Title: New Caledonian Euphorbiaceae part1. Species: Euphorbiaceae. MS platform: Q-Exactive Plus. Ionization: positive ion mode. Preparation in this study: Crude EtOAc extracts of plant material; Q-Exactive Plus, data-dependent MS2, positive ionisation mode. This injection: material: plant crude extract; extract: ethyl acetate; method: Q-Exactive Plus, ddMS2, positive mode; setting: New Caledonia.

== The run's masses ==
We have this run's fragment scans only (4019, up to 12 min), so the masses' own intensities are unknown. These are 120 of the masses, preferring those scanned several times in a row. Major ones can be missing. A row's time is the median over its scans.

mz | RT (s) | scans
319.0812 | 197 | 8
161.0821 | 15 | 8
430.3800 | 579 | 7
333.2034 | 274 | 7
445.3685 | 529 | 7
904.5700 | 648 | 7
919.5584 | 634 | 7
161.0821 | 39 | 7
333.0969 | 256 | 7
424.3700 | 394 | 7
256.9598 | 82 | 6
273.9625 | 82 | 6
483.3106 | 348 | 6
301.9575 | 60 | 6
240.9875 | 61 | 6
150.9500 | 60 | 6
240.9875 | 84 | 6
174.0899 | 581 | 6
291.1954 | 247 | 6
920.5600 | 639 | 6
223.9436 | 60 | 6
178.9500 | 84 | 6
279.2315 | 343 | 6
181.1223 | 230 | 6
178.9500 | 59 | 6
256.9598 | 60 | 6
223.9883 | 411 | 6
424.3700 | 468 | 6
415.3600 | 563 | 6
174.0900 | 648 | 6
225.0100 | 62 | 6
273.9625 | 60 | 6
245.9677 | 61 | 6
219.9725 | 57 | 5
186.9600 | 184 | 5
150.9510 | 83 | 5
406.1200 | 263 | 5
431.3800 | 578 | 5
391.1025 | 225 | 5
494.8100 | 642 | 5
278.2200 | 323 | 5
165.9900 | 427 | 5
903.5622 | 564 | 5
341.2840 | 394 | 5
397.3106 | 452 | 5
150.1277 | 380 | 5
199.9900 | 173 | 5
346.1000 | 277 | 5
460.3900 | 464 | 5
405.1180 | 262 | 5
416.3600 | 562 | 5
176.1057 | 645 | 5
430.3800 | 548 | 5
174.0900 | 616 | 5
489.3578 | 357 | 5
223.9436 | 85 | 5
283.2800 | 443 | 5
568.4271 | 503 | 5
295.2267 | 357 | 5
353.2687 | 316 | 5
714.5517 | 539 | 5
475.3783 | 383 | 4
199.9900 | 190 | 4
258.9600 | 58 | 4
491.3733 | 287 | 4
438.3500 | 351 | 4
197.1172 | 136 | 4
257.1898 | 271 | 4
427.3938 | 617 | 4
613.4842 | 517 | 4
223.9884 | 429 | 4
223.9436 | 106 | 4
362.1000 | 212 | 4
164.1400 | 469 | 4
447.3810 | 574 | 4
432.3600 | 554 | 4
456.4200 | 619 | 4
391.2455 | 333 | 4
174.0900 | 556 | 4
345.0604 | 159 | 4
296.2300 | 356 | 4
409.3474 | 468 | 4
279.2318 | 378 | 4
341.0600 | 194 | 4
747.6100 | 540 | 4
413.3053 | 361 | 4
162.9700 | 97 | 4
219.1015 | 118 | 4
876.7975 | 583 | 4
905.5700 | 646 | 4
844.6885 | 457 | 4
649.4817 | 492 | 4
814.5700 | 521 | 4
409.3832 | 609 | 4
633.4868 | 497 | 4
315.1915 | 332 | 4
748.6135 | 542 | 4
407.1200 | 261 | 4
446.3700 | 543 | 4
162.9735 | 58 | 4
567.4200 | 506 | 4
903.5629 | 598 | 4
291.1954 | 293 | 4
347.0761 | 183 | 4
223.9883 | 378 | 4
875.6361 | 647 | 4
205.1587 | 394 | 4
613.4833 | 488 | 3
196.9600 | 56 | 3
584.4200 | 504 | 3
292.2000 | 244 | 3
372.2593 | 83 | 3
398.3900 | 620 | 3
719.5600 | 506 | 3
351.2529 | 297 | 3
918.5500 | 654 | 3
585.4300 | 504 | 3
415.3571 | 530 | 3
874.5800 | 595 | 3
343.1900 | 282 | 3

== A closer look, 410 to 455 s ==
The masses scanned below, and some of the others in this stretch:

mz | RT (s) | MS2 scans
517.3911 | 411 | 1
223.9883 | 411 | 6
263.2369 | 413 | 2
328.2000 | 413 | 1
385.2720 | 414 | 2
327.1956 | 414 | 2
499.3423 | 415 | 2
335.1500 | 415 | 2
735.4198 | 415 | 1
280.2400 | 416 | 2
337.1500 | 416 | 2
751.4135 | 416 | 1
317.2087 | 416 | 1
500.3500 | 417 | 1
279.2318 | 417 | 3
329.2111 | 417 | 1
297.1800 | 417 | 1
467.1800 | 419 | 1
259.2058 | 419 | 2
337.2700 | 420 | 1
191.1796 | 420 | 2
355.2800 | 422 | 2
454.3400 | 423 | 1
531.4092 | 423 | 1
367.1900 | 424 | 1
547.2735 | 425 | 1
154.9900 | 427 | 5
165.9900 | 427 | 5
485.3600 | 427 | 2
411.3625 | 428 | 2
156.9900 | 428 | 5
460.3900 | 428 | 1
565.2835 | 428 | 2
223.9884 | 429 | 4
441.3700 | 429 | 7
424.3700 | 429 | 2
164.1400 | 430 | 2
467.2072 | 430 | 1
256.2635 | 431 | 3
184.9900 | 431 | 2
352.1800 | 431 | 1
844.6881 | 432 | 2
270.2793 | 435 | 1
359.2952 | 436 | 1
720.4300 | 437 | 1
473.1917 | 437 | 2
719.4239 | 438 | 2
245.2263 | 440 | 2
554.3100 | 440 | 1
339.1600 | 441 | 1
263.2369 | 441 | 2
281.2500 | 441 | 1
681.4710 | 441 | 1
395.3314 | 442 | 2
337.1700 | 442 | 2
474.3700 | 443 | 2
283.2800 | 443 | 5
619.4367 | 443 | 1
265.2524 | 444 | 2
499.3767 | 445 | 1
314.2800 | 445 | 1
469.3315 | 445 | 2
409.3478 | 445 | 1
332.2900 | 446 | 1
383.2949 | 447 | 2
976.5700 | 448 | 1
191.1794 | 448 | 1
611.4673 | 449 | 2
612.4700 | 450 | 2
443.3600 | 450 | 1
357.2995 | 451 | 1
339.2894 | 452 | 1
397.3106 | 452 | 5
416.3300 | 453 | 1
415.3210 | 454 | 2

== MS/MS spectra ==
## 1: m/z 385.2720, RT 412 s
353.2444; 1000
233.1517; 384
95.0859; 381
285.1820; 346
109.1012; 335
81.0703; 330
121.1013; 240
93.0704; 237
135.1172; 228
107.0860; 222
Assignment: Small ions: 109.1012 C8H13+, 107.0860 C8H11+, 95.0859 C7H11+, 93.0704 C7H9+, 81.0703 C6H9+. No formula scored well. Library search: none.

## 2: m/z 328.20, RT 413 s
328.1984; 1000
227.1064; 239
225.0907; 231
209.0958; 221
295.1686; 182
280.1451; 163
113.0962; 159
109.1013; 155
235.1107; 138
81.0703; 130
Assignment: Tentative composition C21H27O3+. The selected precursor is its M+1 isotope peak.

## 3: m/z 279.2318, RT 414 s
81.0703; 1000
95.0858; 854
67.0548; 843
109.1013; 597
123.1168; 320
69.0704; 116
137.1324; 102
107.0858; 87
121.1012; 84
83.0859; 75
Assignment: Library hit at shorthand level: FA 18:2;O | C18H32O3 | [M+H-H2O]+. The places of the oxygens and of any double bond are not determined. (fatty acid).
Assigned peaks: m/z 137.1324 C10H17+; m/z 123.1168 C9H15+; m/z 109.1013 C8H13+; m/z 107.0858 C8H11+; m/z 95.0858 C7H11+; m/z 83.0859 C6H11+; m/z 81.0703 C6H9+; m/z 69.0704 C5H9+; m/z 67.0548 C5H7+

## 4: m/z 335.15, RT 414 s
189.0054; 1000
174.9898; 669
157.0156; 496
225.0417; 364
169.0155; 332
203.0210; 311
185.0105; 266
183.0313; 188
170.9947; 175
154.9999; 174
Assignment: Likely nickel adduct ion: NiC16H27N3O+.

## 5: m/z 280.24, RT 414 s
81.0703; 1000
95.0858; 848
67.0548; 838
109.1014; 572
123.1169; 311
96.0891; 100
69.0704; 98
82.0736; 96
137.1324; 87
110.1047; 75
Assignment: Small ions: 137.1324 C10H17+, 123.1169 C9H15+, 109.1014 C8H13+, 95.0858 C7H11+, 81.0703 C6H9+, 69.0704 C5H9+, 67.0548 C5H7+. No formula scored well. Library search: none.

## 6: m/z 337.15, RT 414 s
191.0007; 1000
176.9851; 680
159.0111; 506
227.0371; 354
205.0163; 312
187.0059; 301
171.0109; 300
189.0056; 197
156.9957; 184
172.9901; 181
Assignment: No formula scored well. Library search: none.

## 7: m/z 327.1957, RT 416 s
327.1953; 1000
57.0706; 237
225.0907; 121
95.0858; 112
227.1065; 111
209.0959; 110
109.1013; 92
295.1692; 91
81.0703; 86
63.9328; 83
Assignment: Small ions: 109.1013 C8H13+, 95.0858 C7H11+, 81.0703 C6H9+, 57.0706 C4H9+. No formula scored well. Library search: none.

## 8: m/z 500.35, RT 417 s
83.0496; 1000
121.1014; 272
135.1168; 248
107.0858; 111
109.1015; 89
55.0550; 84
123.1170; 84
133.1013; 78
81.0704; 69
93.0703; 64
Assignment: Small ions: 123.1170 C9H15+, 109.1015 C8H13+, 107.0858 C8H11+, 93.0703 C7H9+, 83.0496 C5H7O+, 81.0704 C6H9+. No formula scored well. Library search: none.

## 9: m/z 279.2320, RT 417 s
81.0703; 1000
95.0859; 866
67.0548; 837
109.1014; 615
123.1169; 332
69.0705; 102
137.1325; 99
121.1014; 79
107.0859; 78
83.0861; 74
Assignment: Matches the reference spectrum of FA 18:2;O: C18H32O3, ion [M+H-H2O]+. The places of the oxygens and of any double bond are not determined. (fatty acid).
Assigned peaks: m/z 137.1325 C10H17+; m/z 123.1169 C9H15+; m/z 109.1014 C8H13+; m/z 107.0859 C8H11+; m/z 95.0859 C7H11+; m/z 83.0861 C6H11+; m/z 81.0703 C6H9+; m/z 69.0705 C5H9+; m/z 67.0548 C5H7+

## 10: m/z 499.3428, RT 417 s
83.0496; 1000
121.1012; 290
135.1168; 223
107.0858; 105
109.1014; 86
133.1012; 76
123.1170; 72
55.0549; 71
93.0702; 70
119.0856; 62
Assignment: Small ions: 123.1170 C9H15+, 119.0856 C9H11+, 109.1014 C8H13+, 107.0858 C8H11+, 93.0702 C7H9+, 83.0496 C5H7O+, 55.0549 C4H7+. No formula scored well. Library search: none.

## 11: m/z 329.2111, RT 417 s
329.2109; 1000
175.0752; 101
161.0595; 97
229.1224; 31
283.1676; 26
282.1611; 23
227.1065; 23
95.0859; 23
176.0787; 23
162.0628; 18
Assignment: Small ions: 95.0859 C7H11+. No formula scored well. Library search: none.

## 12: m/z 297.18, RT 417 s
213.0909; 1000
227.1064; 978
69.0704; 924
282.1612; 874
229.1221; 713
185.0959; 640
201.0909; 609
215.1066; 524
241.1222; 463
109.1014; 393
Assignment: Small ions: 109.1014 C8H13+, 69.0704 C5H9+. No formula scored well. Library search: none.

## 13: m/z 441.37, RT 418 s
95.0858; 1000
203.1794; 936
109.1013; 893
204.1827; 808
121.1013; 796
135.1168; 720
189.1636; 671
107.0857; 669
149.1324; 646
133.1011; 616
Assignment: Small ions: 149.1324 C11H17+, 109.1013 C8H13+, 107.0857 C8H11+, 95.0858 C7H11+. No formula scored well. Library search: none.

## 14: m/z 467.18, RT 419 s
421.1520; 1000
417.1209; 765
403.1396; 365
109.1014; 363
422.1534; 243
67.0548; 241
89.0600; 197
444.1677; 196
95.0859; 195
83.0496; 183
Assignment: Small ions: 109.1014 C8H13+, 95.0859 C7H11+, 89.0600 C4H9O2+, 83.0496 C5H7O+, 67.0548 C5H7+. Commonly read as 89.0600 (polyethylene glycol unit), though other structures fit. No formula scored well. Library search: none.

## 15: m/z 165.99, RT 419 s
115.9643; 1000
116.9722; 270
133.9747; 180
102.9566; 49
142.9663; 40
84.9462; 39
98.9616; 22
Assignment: Likely inorganic or metal-containing ion.

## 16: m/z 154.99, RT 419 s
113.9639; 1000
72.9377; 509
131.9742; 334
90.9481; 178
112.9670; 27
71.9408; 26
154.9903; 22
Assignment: Likely inorganic or metal-containing ion.

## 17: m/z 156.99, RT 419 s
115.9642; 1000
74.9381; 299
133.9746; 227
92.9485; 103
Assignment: Likely inorganic or metal-containing ion.

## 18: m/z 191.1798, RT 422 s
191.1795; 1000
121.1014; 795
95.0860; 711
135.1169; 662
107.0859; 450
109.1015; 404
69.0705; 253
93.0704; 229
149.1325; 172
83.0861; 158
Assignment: Small ions: 149.1325 C11H17+, 109.1015 C8H13+, 107.0859 C8H11+, 95.0860 C7H11+, 93.0704 C7H9+, 83.0861 C6H11+, 69.0705 C5H9+. No formula scored well. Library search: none.

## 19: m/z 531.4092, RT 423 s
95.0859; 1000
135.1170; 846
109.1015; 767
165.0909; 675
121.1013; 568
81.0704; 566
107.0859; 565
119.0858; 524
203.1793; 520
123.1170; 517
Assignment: Small ions: 123.1170 C9H15+, 119.0858 C9H11+, 109.1015 C8H13+, 107.0859 C8H11+, 95.0859 C7H11+, 81.0704 C6H9+. No formula scored well. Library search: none.

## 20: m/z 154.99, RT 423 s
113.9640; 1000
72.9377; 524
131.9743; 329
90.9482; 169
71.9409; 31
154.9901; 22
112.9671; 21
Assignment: Likely inorganic or metal-containing ion.

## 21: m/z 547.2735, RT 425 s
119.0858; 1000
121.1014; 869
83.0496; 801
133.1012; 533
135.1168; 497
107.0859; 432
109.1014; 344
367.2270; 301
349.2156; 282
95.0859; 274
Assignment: Small ions: 119.0858 C9H11+, 109.1014 C8H13+, 107.0859 C8H11+, 95.0859 C7H11+, 83.0496 C5H7O+. No formula scored well. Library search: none.

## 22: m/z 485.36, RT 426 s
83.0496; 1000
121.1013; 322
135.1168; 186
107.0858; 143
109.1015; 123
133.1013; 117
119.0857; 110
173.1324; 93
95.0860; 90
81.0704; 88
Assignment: [M+H]+ of C31H48O4; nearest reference COC(=O)C1(C)CCC2(C)CCC3(C)C(=C2C1)CC(=O)C1C2(C)CCC(O)C(C)(C)C2CCC13C, or a close isomer. Alternative with the same formula: Methyl glycyrrhetinate (COC(=O)C1(C)CCC2(C)CCC3(C)C(=CC(=O)C4C5(C)CCC(O)C(C)(C)C5CCC43C)C2C1).
Assigned peaks: m/z 173.1324 C13H17+; m/z 119.0857 C9H11+; m/z 109.1015 C8H13+; m/z 107.0858 C8H11+; m/z 95.0860 C7H11+; m/z 83.0496 C5H7O+; m/z 81.0704 C6H9+

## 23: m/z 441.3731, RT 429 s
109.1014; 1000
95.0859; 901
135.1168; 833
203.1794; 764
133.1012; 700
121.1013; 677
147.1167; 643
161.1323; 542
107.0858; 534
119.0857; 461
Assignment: C30H48O2, seen as [M+H]+. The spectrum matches 22-Hydoxy-2-hopen-1-one, CC(C)(O)C1CCC2(C)C1CCC1(C)C2CCC2C3(C)C(=O)C=CC(C)(C)C3CCC21C (MSI level 2). Regioisomers cannot be ruled out by MS2.
Assigned peaks: m/z 203.1794 C15H23+; m/z 161.1323 C12H17+; m/z 147.1167 C11H15+; m/z 119.0857 C9H11+; m/z 109.1014 C8H13+; m/z 107.0858 C8H11+; m/z 95.0859 C7H11+

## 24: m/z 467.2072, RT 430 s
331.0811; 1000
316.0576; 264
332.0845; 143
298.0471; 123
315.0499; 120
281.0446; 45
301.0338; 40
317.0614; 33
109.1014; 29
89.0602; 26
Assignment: No formula scored well. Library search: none.

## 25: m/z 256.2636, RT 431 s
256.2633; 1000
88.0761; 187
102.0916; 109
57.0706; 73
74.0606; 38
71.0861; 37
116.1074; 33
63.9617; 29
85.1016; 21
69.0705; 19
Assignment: [M+H]+ of Palmitamide (C16H33NO); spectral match. CCCCCCCCCCCCCCCC(N)=O The spectrum does not place double bonds or branches.
Assigned peaks: m/z 256.2633 C16H34NO+ precursor; m/z 116.1074 C6H14NO+; m/z 102.0916 C5H12NO+; m/z 88.0761 C4H10NO+; m/z 85.1016 C6H13+; m/z 74.0606 C3H8NO+; m/z 71.0861 C5H11+; m/z 69.0705 C5H9+; m/z 57.0706 C4H9+

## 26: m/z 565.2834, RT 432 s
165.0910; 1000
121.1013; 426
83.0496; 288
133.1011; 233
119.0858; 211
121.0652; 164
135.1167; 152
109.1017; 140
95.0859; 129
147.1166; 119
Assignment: Small ions: 147.1166 C11H15+, 121.0652 C8H9O+, 119.0858 C9H11+, 109.1017 C8H13+, 95.0859 C7H11+, 83.0496 C5H7O+. No formula scored well. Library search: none.

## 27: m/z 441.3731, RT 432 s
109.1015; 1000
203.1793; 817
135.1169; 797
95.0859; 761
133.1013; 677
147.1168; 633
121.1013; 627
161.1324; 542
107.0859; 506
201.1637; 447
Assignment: Level 2: 22-Hydoxy-2-hopen-1-one | C30H48O2 | [M+H]+ | C12(C)CCC3C(C)(C)C=CC(=O)C3(C)C1CCC1C3(C)CCC(C(C)(C)O)C3CCC12C The isomer Soyaspongenol C (CC1(C)C=CC2(C)CCC3(C)C(=CCC4C5(C)CCC(O)C(C)(CO)C5CCC43C)C2C1) fits about as well.
Assigned peaks: m/z 203.1793 C15H23+; m/z 201.1637 C15H21+; m/z 161.1324 C12H17+; m/z 147.1168 C11H15+; m/z 109.1015 C8H13+; m/z 107.0859 C8H11+; m/z 95.0859 C7H11+

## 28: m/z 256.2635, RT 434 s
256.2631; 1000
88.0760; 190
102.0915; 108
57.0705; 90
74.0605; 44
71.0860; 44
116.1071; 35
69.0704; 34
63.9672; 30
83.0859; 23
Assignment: Palmitamide, C16H33NO, [M+H]+, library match (level 2). SMILES CCCCCCCCCCCCCCCC(N)=O Lipid shorthand: FA 16:0 amide. The spectrum does not place double bonds or branches. Belongs to Lipids and lipid-like molecules / Fatty Acyls.
Assigned peaks: m/z 256.2631 C16H34NO+ precursor; m/z 116.1071 C6H14NO+; m/z 102.0915 C5H12NO+; m/z 88.0760 C4H10NO+; m/z 83.0859 C6H11+; m/z 74.0605 C3H8NO+; m/z 71.0860 C5H11+; m/z 69.0704 C5H9+; m/z 57.0705 C4H9+

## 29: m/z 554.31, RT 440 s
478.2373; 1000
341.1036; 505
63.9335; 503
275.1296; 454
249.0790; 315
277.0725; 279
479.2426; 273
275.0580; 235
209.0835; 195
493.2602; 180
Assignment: No formula scored well. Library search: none.

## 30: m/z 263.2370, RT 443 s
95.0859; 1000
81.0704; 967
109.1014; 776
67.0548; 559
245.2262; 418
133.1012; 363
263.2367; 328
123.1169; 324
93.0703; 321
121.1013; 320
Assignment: [M+H]+ of 2,4,6-Tri-tert-butylphenol (C18H30O); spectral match. CC(C)(C)c1cc(C(C)(C)C)c(O)c(C(C)(C)C)c1. Compound class: Benzene and substituted derivatives.
Assigned peaks: m/z 263.2367 C18H31O+ precursor; m/z 245.2262 C18H29+ (H2O lost); m/z 123.1169 C9H15+; m/z 109.1014 C8H13+; m/z 95.0859 C7H11+; m/z 93.0703 C7H9+; m/z 81.0704 C6H9+; m/z 67.0548 C5H7+

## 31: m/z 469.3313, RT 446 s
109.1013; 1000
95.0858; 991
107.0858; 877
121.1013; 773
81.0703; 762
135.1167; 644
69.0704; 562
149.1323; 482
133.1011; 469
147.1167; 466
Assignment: C30H44O4, [M+H]+: CC1(C(=O)O)CCC2(C)CCC3(C)C(=C2C1)CC(=O)C1C2(C)CCC(=O)C(C)(C)C2CCC13C or an isomer (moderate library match).
Assigned peaks: m/z 149.1323 C11H17+; m/z 147.1167 C11H15+; m/z 109.1013 C8H13+; m/z 107.0858 C8H11+; m/z 95.0858 C7H11+; m/z 81.0703 C6H9+; m/z 69.0704 C5H9+

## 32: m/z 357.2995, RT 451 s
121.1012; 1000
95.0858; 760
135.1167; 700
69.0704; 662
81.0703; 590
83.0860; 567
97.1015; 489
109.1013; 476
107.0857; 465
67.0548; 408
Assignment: Lipid MG 18:1 (C21H40O4, [M+H]+), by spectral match. Double-bond position and branching are not determined. Belongs to monoacylglycerol.
Assigned peaks: m/z 109.1013 C8H13+; m/z 107.0857 C8H11+; m/z 97.1015 C7H13+; m/z 95.0858 C7H11+; m/z 83.0860 C6H11+; m/z 81.0703 C6H9+; m/z 69.0704 C5H9+; m/z 67.0548 C5H7+

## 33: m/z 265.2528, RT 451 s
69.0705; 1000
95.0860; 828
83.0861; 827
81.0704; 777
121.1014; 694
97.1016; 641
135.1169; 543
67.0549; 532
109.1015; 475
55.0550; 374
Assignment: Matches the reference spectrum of FA 18:1: C18H34O2, ion [M+H-H2O]+.
Assigned peaks: m/z 109.1015 C8H13+; m/z 97.1016 C7H13+; m/z 95.0860 C7H11+; m/z 83.0861 C6H11+; m/z 81.0704 C6H9+; m/z 69.0705 C5H9+; m/z 67.0549 C5H7+; m/z 55.0550 C4H7+

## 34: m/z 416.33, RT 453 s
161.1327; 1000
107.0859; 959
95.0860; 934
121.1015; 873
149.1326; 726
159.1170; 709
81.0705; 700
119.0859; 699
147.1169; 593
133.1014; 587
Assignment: Small ions: 161.1327 C12H17+, 159.1170 C12H15+, 149.1326 C11H17+, 147.1169 C11H15+, 119.0859 C9H11+, 107.0859 C8H11+, 95.0860 C7H11+, 81.0705 C6H9+. No formula scored well. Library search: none.

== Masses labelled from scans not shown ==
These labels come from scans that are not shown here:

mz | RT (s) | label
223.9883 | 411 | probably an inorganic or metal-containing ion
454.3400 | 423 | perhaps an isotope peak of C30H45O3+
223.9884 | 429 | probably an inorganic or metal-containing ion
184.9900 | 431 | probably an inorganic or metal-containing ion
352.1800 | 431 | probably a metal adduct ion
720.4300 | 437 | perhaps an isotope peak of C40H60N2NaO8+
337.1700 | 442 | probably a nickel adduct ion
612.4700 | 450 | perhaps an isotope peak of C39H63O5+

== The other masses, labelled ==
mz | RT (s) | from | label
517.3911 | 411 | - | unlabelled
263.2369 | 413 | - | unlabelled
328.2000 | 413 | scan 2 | perhaps an isotope peak of C21H27O3+
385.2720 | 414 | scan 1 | unlabelled
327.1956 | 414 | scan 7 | unlabelled
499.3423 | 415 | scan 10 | unlabelled
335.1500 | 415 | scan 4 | probably a nickel adduct ion
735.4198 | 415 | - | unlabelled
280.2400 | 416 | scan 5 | unlabelled
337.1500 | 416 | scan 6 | unlabelled
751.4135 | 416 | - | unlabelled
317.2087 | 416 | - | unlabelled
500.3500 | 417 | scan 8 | unlabelled
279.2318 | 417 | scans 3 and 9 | putatively FA 18:2;O, C18H32O3 [M+H-H2O]+
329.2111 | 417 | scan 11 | unlabelled
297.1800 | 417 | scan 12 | unlabelled
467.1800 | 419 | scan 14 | unlabelled
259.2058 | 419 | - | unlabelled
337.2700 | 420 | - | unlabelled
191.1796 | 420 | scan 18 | unlabelled
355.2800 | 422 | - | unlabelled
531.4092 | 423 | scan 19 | unlabelled
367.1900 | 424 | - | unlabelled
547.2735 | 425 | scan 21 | unlabelled
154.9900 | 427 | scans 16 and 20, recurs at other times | probably an inorganic or metal-containing ion (perhaps background, or a peak's tail)
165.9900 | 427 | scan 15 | probably an inorganic or metal-containing ion
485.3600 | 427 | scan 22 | tentatively COC(=O)C1(C)CCC2(C)CCC3(C)C(=C2C1)CC(=O)C1C2(C)CCC(O)C(C)(C)C2CCC13C or an isomer, C31H48O4 [M+H]+
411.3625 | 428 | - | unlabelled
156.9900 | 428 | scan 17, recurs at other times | probably an inorganic or metal-containing ion (perhaps background, or a peak's tail)
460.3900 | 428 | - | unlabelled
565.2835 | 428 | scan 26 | unlabelled
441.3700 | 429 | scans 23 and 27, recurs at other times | putatively 22-Hydoxy-2-hopen-1-one, C30H48O2 [M+H]+ (perhaps background, or a peak's tail)
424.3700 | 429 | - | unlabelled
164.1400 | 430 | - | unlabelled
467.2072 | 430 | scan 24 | unlabelled
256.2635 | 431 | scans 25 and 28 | putatively Palmitamide or an isomer, C16H33NO [M+H]+, usually a lab contaminant
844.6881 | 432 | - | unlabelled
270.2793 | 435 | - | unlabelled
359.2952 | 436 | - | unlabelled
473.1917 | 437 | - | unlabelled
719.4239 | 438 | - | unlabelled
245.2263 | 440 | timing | probably [M+H-H2O]+ of the molecule that gives 263.2369 (putatively 2,4,6-Tri-tert-butylphenol), usually a lab contaminant
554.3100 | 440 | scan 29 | unlabelled
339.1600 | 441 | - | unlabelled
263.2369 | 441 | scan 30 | putatively 2,4,6-Tri-tert-butylphenol, C18H30O [M+H]+, usually a lab contaminant
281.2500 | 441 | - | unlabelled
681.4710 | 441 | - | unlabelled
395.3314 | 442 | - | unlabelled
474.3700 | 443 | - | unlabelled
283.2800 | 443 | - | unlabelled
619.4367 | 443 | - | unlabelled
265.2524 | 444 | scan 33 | putatively FA 18:1, C18H34O2 [M+H-H2O]+
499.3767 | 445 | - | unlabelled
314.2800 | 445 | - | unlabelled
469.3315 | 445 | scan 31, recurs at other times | tentatively CC1(C(=O)O)CCC2(C)CCC3(C)C(=C2C1)CC(=O)C1C2(C)CCC(=O)C(C)(C)C2CCC13C or an isomer, C30H44O4 [M+H]+ (perhaps background, or a peak's tail)
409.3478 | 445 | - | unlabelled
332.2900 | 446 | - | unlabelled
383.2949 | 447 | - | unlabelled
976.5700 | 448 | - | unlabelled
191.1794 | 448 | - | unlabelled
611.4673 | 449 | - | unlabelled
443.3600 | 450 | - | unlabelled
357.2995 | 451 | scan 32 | putatively MG 18:1, C21H40O4 [M+H]+
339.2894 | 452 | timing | probably [M+H-H2O]+ of the molecule that gives 357.2995 (putatively MG 18:1)
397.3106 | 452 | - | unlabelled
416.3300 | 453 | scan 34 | unlabelled
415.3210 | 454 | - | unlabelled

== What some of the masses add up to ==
- At 441 s, 2 masses probably come from one molecule, putatively 2,4,6-Tri-tert-butylphenol (C18H30O), usually a lab contaminant: 263.2369 [M+H]+ and 245.2263 [M+H-H2O]+.
- At 451 s, 2 masses probably come from one molecule, putatively MG 18:1 (C21H40O4): 357.2995 [M+H]+ and 339.2894 [M+H-H2O]+.